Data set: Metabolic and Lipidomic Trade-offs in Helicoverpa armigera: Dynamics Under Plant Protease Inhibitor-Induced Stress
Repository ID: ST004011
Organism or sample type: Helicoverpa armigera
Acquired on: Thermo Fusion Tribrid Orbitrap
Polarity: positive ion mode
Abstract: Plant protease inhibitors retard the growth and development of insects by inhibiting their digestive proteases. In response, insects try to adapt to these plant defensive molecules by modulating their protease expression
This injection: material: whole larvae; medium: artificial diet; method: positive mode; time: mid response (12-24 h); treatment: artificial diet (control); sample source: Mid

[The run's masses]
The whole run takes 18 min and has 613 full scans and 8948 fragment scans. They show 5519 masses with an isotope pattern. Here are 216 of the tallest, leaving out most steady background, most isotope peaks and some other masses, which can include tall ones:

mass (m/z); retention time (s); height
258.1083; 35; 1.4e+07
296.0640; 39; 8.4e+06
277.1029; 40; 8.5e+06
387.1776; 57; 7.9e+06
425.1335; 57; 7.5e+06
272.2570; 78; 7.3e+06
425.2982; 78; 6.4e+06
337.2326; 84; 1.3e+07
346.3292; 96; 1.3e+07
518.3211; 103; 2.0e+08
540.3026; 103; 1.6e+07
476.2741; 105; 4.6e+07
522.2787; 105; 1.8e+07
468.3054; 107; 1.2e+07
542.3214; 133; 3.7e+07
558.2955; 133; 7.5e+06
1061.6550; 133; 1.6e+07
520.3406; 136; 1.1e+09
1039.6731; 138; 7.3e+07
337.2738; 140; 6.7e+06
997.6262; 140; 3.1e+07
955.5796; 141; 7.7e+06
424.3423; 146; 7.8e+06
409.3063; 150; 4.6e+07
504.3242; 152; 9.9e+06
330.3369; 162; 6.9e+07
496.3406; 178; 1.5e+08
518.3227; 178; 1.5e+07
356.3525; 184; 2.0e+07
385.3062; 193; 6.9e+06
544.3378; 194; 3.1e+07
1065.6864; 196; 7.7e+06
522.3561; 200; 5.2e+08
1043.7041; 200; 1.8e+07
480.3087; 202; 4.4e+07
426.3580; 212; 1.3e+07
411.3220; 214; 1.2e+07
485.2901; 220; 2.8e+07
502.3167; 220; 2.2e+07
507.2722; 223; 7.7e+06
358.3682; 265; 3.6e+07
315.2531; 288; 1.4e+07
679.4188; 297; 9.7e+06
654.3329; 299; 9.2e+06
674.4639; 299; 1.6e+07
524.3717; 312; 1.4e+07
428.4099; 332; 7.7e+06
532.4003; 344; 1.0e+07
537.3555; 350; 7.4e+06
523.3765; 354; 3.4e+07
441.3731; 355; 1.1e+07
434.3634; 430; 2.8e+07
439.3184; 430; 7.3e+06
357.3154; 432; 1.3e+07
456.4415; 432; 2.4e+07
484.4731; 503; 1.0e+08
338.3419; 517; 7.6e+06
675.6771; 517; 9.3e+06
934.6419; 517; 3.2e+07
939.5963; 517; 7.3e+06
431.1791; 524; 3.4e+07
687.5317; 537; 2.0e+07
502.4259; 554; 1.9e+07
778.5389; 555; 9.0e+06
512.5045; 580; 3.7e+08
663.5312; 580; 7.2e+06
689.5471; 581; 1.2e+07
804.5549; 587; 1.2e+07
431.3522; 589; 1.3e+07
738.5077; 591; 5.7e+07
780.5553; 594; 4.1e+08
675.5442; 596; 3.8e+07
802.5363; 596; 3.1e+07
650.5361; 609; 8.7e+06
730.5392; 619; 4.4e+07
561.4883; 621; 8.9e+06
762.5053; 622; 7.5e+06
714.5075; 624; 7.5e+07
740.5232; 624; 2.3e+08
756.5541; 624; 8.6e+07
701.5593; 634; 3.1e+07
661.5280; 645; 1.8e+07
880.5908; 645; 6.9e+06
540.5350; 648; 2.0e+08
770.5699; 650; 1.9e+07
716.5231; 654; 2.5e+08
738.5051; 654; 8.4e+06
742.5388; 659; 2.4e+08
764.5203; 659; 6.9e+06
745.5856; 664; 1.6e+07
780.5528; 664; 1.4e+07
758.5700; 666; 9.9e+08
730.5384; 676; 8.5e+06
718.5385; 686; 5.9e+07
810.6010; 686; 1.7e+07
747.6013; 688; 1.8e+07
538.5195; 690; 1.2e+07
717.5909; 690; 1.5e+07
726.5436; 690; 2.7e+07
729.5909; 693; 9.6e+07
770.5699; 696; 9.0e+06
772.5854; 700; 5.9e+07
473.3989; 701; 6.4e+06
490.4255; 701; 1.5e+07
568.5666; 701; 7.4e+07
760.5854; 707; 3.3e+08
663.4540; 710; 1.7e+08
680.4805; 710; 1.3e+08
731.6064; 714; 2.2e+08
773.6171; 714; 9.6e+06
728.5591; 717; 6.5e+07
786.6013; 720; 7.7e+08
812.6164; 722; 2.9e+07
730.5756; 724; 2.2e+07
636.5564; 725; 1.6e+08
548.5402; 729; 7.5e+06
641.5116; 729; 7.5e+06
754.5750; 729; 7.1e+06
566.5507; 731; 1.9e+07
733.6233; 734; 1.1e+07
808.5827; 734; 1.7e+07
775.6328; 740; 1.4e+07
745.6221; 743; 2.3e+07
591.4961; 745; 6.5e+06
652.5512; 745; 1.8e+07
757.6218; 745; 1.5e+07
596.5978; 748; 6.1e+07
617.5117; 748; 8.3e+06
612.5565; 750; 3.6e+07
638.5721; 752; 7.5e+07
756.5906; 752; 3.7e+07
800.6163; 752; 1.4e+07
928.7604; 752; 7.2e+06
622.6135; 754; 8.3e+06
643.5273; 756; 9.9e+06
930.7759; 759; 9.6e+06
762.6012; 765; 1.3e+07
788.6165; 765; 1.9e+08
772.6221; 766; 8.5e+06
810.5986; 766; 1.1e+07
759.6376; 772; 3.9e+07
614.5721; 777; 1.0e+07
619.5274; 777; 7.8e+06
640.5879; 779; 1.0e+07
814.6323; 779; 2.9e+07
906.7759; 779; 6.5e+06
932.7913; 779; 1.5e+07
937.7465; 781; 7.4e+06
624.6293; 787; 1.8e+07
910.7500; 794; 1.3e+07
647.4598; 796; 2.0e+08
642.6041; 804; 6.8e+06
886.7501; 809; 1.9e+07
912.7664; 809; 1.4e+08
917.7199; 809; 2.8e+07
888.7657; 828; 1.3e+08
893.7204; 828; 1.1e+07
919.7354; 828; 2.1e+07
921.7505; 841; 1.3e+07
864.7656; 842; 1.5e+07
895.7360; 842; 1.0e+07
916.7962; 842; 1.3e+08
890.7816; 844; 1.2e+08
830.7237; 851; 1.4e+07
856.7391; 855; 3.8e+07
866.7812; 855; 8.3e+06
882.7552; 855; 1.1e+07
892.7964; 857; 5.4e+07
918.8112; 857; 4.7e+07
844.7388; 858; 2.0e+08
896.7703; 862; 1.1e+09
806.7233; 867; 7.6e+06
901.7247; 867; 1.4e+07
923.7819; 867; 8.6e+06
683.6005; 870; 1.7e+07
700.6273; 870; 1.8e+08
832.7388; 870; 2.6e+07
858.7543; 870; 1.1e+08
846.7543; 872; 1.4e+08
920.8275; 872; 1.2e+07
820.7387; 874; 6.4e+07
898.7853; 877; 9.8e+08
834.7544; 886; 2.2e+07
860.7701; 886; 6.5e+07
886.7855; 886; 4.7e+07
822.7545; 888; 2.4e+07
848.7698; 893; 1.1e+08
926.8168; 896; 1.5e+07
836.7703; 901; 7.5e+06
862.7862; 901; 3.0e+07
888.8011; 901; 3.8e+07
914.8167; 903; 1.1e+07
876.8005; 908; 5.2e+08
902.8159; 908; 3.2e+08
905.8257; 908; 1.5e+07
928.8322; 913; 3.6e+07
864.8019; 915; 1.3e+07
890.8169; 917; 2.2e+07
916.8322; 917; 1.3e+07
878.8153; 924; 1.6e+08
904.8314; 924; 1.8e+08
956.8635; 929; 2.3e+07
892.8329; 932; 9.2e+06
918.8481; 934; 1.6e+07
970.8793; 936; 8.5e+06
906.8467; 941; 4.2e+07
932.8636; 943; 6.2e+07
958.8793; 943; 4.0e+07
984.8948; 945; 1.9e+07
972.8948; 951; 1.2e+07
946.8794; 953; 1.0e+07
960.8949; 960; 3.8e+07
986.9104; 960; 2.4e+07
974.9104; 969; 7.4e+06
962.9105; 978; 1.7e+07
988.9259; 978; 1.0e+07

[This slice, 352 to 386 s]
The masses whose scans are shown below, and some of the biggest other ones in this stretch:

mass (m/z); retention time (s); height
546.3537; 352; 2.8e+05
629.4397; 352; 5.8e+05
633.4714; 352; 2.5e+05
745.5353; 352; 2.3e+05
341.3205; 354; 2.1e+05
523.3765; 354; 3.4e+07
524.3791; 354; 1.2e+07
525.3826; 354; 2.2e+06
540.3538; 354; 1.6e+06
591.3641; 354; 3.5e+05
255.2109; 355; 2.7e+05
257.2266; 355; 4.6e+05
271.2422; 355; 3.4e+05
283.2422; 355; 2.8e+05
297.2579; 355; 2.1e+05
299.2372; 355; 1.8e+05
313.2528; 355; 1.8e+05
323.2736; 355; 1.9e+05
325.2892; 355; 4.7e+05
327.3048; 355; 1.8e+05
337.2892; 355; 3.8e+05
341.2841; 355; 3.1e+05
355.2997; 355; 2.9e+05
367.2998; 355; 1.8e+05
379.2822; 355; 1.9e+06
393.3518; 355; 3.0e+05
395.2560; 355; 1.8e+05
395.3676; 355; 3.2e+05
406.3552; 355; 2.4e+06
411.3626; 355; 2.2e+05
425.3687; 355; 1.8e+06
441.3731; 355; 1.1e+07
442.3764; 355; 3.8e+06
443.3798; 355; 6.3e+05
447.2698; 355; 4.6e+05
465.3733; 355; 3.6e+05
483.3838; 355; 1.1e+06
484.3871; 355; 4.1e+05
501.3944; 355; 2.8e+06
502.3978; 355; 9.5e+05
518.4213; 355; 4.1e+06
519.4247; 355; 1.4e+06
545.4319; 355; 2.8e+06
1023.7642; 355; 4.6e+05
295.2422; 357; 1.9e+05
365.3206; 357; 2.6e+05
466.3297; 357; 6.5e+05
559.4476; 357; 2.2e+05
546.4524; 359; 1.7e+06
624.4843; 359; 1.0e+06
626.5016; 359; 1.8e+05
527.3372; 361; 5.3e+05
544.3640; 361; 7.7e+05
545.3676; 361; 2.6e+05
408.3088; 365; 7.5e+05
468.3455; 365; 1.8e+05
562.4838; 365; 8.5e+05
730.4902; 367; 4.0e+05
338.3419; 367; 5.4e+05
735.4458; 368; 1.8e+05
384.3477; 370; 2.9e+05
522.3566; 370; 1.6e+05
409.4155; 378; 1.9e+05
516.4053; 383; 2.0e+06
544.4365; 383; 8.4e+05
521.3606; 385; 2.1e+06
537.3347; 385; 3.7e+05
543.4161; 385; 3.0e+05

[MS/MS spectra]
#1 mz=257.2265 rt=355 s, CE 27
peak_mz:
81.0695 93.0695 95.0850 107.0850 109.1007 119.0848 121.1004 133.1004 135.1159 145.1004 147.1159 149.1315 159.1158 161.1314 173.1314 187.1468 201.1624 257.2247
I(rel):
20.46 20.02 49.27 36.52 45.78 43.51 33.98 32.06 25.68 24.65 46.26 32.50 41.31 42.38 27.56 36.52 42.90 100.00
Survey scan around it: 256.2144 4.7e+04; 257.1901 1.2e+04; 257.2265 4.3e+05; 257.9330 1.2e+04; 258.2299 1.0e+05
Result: Ion formula C19H29+; adduct and structure open. Confidence 0.99.
Fragment ions:
- 257.2247: precursor
- 201.1624: C15H21+ loss of C4H8
- 187.1468: C14H19+ loss of C5H10
- 173.1314: C13H17+ loss of C6H12
- 161.1314: C12H17+ loss of C7H12
- 159.1158: C12H15+ loss of C7H14
- 149.1315: C11H17+
- 147.1159: C11H15+
- 145.1004: C11H13+
- 135.1159: C10H15+
- 133.1004: C10H13+
- 121.1004: C9H13+
- 119.0848: C9H11+
- 109.1007: C8H13+
- 107.0850: C8H11+
- 95.0850: C7H11+
- 93.0695: C7H9+
- 81.0695: C6H9+

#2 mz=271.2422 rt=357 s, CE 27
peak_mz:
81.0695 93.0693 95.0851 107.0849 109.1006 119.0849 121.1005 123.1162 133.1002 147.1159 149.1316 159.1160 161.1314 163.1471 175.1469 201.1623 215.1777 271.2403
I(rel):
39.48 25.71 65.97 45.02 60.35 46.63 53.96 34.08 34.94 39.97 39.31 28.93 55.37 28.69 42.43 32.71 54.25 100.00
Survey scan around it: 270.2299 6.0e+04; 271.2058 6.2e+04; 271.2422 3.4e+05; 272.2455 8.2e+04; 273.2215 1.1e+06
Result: Ion formula C20H31+; adduct and structure open. Confidence 1.00.
Fragment ions:
- 271.2403: precursor
- 215.1777: C16H23+ loss of C4H8
- 201.1623: C15H21+ loss of C5H10
- 175.1469: C13H19+ loss of C7H12
- 163.1471: C12H19+
- 161.1314: C12H17+
- 159.1160: C12H15+
- 149.1316: C11H17+
- 147.1159: C11H15+
- 133.1002: C10H13+
- 123.1162: C9H15+
- 121.1005: C9H13+
- 119.0849: C9H11+
- 109.1006: C8H13+
- 107.0849: C8H11+
- 95.0851: C7H11+
- 93.0693: C7H9+
- 81.0695: C6H9+

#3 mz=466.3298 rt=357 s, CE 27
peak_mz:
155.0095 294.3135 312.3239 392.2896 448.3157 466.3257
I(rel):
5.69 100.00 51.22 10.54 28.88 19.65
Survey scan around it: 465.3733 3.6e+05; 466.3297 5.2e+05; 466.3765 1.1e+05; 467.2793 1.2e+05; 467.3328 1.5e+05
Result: Ion C23H49NO6P+, likely [M+H]+ of C23H48NO6P; structure open. Confidence 0.97. Likely class: Glycerophospholipids.
Fragment ions:
- 466.3257: precursor
- 448.3157: C23H47NO5P+ loss of H2O
- 392.2896: C20H43NO4P+ loss of C3H6O2
- 312.3239: C20H42NO+
- 294.3135: C20H40N+
- 155.0095: C3H8O5P+

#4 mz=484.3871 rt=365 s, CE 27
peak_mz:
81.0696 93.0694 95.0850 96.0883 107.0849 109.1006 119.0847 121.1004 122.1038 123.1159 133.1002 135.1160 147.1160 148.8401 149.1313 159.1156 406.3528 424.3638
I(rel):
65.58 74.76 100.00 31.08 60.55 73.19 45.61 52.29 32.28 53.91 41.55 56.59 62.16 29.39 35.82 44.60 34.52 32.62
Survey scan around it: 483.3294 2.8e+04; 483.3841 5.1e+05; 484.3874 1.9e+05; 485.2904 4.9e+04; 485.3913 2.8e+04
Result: Ion C32H51O3+, likely [M+H]+ of C32H50O3; structure open. Confidence 0.85. Likely class: Prenol lipids. What was isolated is the M+1 isotope of that ion.

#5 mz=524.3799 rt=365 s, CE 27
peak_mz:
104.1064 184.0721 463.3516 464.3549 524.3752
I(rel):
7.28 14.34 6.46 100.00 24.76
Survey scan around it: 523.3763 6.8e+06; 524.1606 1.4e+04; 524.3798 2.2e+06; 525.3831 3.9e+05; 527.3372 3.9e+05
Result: Ion formula C32H52NaO4+; adduct and structure open. What was isolated is the M+1 isotope of that ion.

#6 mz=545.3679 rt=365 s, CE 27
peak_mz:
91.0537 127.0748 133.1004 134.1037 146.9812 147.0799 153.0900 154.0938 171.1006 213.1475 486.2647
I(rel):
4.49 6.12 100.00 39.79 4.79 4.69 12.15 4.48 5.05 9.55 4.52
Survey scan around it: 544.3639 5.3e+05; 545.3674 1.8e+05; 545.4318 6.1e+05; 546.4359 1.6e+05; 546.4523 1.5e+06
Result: Small ions: 171.1006 C9H15O3+, 133.1004 C10H13+, 127.0748 C7H11O2+. No confident formula. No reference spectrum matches. The spectrum may be mixed.

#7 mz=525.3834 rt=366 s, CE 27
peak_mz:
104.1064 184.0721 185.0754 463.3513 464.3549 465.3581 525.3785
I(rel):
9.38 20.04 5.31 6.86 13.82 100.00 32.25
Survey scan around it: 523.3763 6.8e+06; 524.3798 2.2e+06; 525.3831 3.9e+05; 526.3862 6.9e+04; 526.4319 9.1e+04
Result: Ion formula C32H52NaO4+; adduct and structure open. What was isolated is the M+2 isotope of that ion.

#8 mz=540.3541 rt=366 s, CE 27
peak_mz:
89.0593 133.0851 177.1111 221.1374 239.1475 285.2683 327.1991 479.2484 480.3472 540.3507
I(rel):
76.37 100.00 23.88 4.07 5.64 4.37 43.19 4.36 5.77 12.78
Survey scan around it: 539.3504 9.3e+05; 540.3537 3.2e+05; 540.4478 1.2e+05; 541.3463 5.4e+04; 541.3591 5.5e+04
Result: Ranked ion formulas (unconfirmed): C29H50NO8+ 0.62. Under C29H50NO8+: fragment formulas: 327.1991 C14H31O8+, 239.1475 C10H23O6+. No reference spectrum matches.

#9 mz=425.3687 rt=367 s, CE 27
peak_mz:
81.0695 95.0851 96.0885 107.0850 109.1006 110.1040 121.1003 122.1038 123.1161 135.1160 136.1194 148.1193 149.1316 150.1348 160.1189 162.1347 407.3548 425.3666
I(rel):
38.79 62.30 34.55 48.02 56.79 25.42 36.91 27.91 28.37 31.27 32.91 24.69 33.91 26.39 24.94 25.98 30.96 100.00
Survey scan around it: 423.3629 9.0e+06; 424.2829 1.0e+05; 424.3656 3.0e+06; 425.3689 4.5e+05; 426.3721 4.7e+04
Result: Mass differences fit H2O to 407.3548. Small ions: 149.1316 C11H17+, 135.1160 C10H15+, 123.1161 C9H15+, 121.1003 C9H13+, 109.1006 C8H13+, 107.0850 C8H11+, 95.0851 C7H11+, 81.0695 C6H9+. No confident formula. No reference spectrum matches.

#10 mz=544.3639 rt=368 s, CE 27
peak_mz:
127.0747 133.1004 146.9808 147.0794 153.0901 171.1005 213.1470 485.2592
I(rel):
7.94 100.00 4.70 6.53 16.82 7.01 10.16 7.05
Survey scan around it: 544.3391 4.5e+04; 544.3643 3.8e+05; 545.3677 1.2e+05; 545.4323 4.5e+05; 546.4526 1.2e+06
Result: Best ion formula, uncertain: C32H50NO6+. Confidence 0.69.
Fragment ions:
- 213.1470: C12H21O3+
- 171.1005: C9H15O3+
- 153.0901: C9H13O2+
- 147.0794: C10H11O+
- 133.1004: C10H13+
- 127.0747: C7H11O2+

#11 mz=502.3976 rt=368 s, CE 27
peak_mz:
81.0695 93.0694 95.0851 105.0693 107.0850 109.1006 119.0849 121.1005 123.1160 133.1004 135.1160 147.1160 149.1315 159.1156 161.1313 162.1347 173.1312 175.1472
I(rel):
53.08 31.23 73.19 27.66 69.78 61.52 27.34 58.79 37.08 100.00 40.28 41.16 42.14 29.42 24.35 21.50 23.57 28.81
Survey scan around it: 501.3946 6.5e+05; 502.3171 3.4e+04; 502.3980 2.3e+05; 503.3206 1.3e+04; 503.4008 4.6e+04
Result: Ion formula C32H53O4+; adduct and structure open. Confidence 0.98. Likely class: Prenol lipids. What was isolated is the M+1 isotope of that ion.

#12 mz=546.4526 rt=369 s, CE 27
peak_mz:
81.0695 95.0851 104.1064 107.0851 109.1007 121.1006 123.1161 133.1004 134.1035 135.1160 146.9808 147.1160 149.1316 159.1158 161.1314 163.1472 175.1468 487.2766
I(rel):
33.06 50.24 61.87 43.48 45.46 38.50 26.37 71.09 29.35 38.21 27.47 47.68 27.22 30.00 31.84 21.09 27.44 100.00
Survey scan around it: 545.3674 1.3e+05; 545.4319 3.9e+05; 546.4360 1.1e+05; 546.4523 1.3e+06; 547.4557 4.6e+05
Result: Best ion formula, uncertain: C34H60NO4+. Confidence 0.62.
Fragment ions:
- 175.1468: C13H19+
- 163.1472: C12H19+
- 161.1314: C12H17+
- 159.1158: C12H15+
- 149.1316: C11H17+
- 147.1160: C11H15+
- 135.1160: C10H15+
- 133.1004: C10H13+
- 123.1161: C9H15+
- 121.1006: C9H13+
- 109.1007: C8H13+
- 107.0851: C8H11+
- 95.0851: C7H11+
- 81.0695: C6H9+

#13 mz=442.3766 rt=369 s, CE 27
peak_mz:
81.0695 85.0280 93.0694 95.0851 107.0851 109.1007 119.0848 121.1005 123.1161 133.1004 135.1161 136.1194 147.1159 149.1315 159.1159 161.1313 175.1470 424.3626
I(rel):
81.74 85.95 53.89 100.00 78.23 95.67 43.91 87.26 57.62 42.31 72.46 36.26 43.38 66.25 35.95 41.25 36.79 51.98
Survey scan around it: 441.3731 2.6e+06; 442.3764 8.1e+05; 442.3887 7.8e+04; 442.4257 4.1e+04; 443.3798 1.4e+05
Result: Ion formula C30H49O2+; adduct and structure open. Confidence 0.98. Likely class: Prenol lipids. What was isolated is the M+1 isotope of that ion.

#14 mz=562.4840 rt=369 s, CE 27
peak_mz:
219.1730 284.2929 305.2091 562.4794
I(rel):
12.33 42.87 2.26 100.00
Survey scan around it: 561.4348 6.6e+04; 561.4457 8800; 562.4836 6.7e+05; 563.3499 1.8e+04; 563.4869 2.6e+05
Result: Best ion formula, uncertain: C35H64NO4+. A better scan would help confirm this. Confidence 0.85.
Fragment ions:
- 562.4794: precursor
- 305.2091: C19H29O3+
- 284.2929: C18H38NO+
- 219.1730: C15H23O+

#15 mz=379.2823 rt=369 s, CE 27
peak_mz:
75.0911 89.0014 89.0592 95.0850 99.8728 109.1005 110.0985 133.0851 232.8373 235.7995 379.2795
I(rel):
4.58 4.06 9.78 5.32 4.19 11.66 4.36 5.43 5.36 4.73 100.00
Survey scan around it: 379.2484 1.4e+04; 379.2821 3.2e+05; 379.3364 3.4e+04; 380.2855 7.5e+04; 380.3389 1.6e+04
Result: Best ion formula, uncertain: C21H40NaO4+. Confidence 0.62.
Fragment ions:
- 379.2795: precursor
- 109.1005: C8H13+
- 95.0850: C7H11+

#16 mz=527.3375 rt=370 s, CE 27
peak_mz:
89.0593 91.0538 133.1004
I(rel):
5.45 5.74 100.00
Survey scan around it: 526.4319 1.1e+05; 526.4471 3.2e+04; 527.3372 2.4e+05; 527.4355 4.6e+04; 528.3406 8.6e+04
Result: Ion C32H47O6+, likely [M+H]+ of C32H46O6; structure open. Confidence 0.78.
Fragment ions:
- 133.1004: C10H13+
- 91.0538: C7H7+

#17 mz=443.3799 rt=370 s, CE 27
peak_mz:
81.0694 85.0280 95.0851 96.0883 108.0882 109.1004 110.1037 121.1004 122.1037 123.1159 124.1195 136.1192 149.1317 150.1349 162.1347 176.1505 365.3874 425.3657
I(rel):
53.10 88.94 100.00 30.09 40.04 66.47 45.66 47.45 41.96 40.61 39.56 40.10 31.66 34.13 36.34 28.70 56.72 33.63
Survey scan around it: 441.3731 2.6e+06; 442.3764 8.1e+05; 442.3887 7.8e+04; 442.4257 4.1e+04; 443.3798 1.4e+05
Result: Best ion formula, uncertain: C30H49O2+. What was isolated is the M+2 isotope of that ion.

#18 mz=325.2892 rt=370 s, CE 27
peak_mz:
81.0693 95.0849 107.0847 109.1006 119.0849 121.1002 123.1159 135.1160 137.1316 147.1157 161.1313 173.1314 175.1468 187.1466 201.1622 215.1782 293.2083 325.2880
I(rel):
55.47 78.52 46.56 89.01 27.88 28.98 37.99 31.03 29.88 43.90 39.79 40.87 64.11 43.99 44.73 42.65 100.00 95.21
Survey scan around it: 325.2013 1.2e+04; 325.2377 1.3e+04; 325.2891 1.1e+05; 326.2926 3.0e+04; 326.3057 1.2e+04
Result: Ion formula C24H37+; adduct and structure open. A better scan would help confirm this. Confidence 0.92.
Fragment ions:
- 325.2880: precursor
- 215.1782: C16H23+
- 201.1622: C15H21+
- 187.1466: C14H19+
- 175.1468: C13H19+
- 173.1314: C13H17+
- 161.1313: C12H17+
- 147.1157: C11H15+
- 137.1316: C10H17+
- 135.1160: C10H15+
- 123.1159: C9H15+
- 121.1002: C9H13+
- 119.0849: C9H11+
- 109.1006: C8H13+
- 107.0847: C8H11+
- 95.0849: C7H11+
- 81.0693: C6H9+

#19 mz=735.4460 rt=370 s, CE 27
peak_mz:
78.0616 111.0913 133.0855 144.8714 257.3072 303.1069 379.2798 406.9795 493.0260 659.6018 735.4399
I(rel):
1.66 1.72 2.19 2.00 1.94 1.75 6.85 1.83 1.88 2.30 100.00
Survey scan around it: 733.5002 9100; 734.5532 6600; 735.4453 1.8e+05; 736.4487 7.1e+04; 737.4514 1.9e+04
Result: Small ions: 133.0855 C6H13O3+, 111.0913 C6H11N2+. Often a marker: 133.0855 (polyethylene glycol unit); isomers are possible. No confident formula. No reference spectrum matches.

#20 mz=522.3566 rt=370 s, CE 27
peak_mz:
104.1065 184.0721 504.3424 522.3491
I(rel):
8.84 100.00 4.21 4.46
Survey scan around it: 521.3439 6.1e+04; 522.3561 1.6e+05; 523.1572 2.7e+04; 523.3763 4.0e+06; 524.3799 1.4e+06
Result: lysophosphatidylcholine; LPC 18:1; C26H52NO7P; [M+H]+. The chain is known only by its carbons and double bonds.
Fragment ions:
- 522.3491: precursor
- 504.3424: C26H51NO6P+ loss of H2O
- 184.0721: C5H15NO4P+
- 104.1065: C5H14NO+

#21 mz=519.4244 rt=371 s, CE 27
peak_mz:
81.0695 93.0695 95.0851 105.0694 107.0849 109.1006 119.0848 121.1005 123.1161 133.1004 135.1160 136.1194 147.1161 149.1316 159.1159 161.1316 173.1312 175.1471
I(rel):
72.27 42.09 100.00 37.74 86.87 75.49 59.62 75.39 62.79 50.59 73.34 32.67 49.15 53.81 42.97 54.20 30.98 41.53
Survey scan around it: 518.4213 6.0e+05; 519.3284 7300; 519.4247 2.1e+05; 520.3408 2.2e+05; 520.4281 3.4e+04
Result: Ion C32H56NO4+, likely [M+NH4]+ of C32H52O4; structure open. What was isolated is the M+1 isotope of that ion. Confidence 0.91.

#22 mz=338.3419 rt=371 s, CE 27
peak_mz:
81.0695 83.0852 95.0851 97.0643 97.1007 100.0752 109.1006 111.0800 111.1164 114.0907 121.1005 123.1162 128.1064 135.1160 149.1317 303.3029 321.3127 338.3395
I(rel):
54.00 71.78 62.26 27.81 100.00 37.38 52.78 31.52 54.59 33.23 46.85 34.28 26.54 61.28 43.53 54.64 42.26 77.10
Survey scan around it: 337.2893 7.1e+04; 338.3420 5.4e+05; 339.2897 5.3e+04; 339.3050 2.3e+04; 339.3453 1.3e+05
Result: Ion formula C22H44NO+; adduct and structure open. Possibly formed in the source. Confidence 1.00.
Fragment ions:
- 338.3395: precursor
- 321.3127: C22H41O+ loss of NH3
- 303.3029: C22H39+ loss of H2O + NH3
- 149.1317: C11H17+
- 135.1160: C10H15+
- 128.1064: C7H14NO+
- 123.1162: C9H15+
- 121.1005: C9H13+
- 114.0907: C6H12NO+
- 111.1164: C8H15+
- 111.0800: C7H11O+
- 109.1006: C8H13+
- 100.0752: C5H10NO+
- 97.1007: C7H13+
- 97.0643: C6H9O+
- 95.0851: C7H11+
- 83.0852: C6H11+
- 81.0695: C6H9+

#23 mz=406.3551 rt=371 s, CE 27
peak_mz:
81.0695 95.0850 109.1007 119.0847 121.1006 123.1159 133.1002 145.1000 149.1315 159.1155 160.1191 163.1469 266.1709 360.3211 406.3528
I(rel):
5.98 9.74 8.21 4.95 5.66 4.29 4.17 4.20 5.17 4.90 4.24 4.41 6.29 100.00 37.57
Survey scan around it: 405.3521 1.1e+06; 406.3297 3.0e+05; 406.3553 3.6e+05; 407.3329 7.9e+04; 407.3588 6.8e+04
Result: Ion formula C30H45+; adduct and structure open. What was isolated is the M+1 isotope of that ion.

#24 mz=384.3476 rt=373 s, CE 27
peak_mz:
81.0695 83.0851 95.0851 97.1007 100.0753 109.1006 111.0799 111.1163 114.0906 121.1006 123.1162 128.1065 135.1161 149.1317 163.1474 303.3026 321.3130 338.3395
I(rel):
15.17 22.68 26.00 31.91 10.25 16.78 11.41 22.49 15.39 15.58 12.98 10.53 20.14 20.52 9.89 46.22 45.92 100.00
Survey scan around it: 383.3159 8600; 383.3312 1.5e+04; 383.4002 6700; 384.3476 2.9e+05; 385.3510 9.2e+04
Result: Ion C23H46NO3+, likely [M+H]+ of C23H45NO3; structure open. Confidence 0.93.
Structure candidates for C23H45NO3 [M+H]+, most likely first:
- 23-amino-23-oxotricosanoic acid, NC(=O)CCCCCCCCCCCCCCCCCCCCCC(=O)O: 13%
- none of these: 87%
Fragment ions:
- 338.3395: C22H44NO+ loss of CH2O2
- 321.3130: C22H41O+ loss of CH5NO2
- 303.3026: C22H39+
- 163.1474: C12H19+
- 149.1317: C11H17+
- 135.1161: C10H15+
- 128.1065: C7H14NO+
- 123.1162: C9H15+
- 121.1006: C9H13+
- 114.0906: C6H12NO+
- 111.1163: C8H15+
- 111.0799: C7H11O+
- 109.1006: C8H13+
- 100.0753: C5H10NO+
- 97.1007: C7H13+
- 95.0851: C7H11+
- 83.0851: C6H11+
- 81.0695: C6H9+

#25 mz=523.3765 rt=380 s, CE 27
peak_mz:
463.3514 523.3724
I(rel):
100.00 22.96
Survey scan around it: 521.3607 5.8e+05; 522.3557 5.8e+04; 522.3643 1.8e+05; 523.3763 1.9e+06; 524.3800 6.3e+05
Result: Ion C32H52NaO4+, likely [M+Na]+ of C32H52O4; structure open. Confidence 0.94.
Fragment ions:
- 523.3724: precursor
- 463.3514: C30H48NaO2+ loss of C2H4O2

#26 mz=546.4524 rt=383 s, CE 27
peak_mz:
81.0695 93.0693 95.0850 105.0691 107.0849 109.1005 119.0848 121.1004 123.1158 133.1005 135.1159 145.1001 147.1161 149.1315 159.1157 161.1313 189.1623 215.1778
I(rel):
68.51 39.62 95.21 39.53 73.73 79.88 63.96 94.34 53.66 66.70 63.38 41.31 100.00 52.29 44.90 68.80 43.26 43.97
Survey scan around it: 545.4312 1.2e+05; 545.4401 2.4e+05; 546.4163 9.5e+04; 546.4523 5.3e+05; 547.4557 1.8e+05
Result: Best ion formula, uncertain: C34H60NO4+. Confidence 0.62.
Fragment ions:
- 215.1778: C16H23+
- 189.1623: C14H21+
- 161.1313: C12H17+
- 159.1157: C12H15+
- 149.1315: C11H17+
- 147.1161: C11H15+
- 145.1001: C11H13+
- 135.1159: C10H15+
- 133.1005: C10H13+
- 123.1158: C9H15+
- 121.1004: C9H13+
- 119.0848: C9H11+
- 109.1005: C8H13+
- 107.0849: C8H11+
- 105.0691: C8H9+
- 95.0850: C7H11+
- 93.0693: C7H9+
- 81.0695: C6H9+

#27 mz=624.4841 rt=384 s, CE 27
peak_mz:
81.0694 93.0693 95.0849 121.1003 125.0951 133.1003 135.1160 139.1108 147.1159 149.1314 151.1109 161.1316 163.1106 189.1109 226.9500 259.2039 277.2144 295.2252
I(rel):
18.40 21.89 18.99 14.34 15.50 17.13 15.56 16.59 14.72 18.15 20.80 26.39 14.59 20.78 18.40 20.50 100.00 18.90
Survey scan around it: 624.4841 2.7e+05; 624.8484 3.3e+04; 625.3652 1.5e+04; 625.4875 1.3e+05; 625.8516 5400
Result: Best ion formula, uncertain: C36H66NO7+. Confidence 0.51.
Fragment ions:
- 295.2252: C18H31O3+
- 277.2144: C18H29O2+
- 259.2039: C18H27O+
- 189.1109: C9H17O4+
- 163.1106: C11H15O+
- 161.1316: C12H17+
- 151.1109: C10H15O+
- 149.1314: C11H17+
- 147.1159: C11H15+
- 139.1108: C9H15O+
- 135.1160: C10H15+
- 133.1003: C10H13+
- 125.0951: C8H13O+
- 121.1003: C9H13+
- 95.0849: C7H11+
- 93.0693: C7H9+
- 81.0694: C6H9+

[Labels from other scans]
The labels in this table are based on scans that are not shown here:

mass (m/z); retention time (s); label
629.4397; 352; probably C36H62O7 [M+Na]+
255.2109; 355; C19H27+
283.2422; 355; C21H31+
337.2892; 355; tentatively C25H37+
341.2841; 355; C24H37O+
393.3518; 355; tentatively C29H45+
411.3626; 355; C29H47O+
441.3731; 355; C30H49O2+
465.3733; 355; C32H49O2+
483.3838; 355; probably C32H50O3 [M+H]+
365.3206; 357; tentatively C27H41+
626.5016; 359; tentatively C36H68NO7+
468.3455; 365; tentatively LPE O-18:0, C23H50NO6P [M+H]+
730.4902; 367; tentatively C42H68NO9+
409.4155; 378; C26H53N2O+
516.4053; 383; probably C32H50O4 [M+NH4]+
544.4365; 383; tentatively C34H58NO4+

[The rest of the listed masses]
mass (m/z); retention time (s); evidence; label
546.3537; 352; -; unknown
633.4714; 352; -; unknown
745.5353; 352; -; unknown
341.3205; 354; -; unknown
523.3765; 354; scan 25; probably C32H52O4 [M+Na]+
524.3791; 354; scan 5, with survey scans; probably an isotope peak of 523.3765
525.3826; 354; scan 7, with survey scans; probably an isotope peak of 523.3765
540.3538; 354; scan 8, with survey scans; probably an isotope peak of 537.3555
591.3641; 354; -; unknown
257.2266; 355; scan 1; C19H29+
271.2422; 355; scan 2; C20H31+
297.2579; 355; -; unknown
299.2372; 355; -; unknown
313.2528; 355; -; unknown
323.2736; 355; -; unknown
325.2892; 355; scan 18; probably C24H37+
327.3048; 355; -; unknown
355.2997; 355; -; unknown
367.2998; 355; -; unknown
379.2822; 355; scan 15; tentatively C21H40NaO4+
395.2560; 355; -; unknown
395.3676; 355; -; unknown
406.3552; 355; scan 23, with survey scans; probably an isotope peak of 405.3520
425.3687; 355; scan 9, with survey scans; probably an isotope peak of 423.3627
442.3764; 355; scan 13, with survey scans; probably an isotope peak of 441.3731
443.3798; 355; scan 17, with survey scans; probably an isotope peak of 441.3731
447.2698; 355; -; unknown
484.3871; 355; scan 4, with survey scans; probably an isotope peak of 483.3838
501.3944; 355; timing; probably [M+H]+ of the molecule that gives 523.3765 (C32H52O4)
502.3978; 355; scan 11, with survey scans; probably an isotope peak of 501.3944
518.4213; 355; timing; probably [M+NH4]+ of the molecule that gives 523.3765 (C32H52O4)
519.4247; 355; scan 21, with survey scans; probably an isotope peak of 518.4213
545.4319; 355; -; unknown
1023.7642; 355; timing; probably [2M+Na]+ of the molecule that gives 523.3765 (C32H52O4)
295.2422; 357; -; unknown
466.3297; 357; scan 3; probably C23H48NO6P [M+H]+
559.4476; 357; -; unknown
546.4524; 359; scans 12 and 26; tentatively C34H60NO4+
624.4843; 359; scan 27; tentatively C36H66NO7+
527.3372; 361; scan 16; probably C32H46O6 [M+H]+
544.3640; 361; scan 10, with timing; probably [M+NH4]+ of the molecule that gives 527.3372 (C32H46O6)
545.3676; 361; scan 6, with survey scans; probably an isotope peak of 544.3640
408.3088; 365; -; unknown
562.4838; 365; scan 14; tentatively C35H64NO4+
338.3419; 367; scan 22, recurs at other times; C22H44NO+ (perhaps background, or a peak's tail)
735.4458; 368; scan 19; unknown
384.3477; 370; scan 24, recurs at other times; probably C23H45NO3 [M+H]+ (perhaps background, or a peak's tail)
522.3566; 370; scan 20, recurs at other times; LPC 18:1, C26H52NO7P [M+H]+ (perhaps background, or a peak's tail)
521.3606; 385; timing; probably [M+Na]+ of the molecule that gives 516.4053 (C32H50O4)
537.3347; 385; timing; probably [M+K]+ of the molecule that gives 516.4053 (C32H50O4)
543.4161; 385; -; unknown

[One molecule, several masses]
- At 354 s, 4 masses probably come from one molecule, C32H52O4: 523.3765 [M+Na]+, 501.3944 [M+H]+, 518.4213 [M+NH4]+ and 1023.7642 [2M+Na]+.
- At 361 s, 2 masses probably come from one molecule, C32H46O6: 527.3372 [M+H]+ and 544.3640 [M+NH4]+.
- At 383 s, 3 masses probably come from one molecule, C32H50O4: 516.4053 [M+NH4]+, 521.3606 [M+Na]+ and 537.3347 [M+K]+.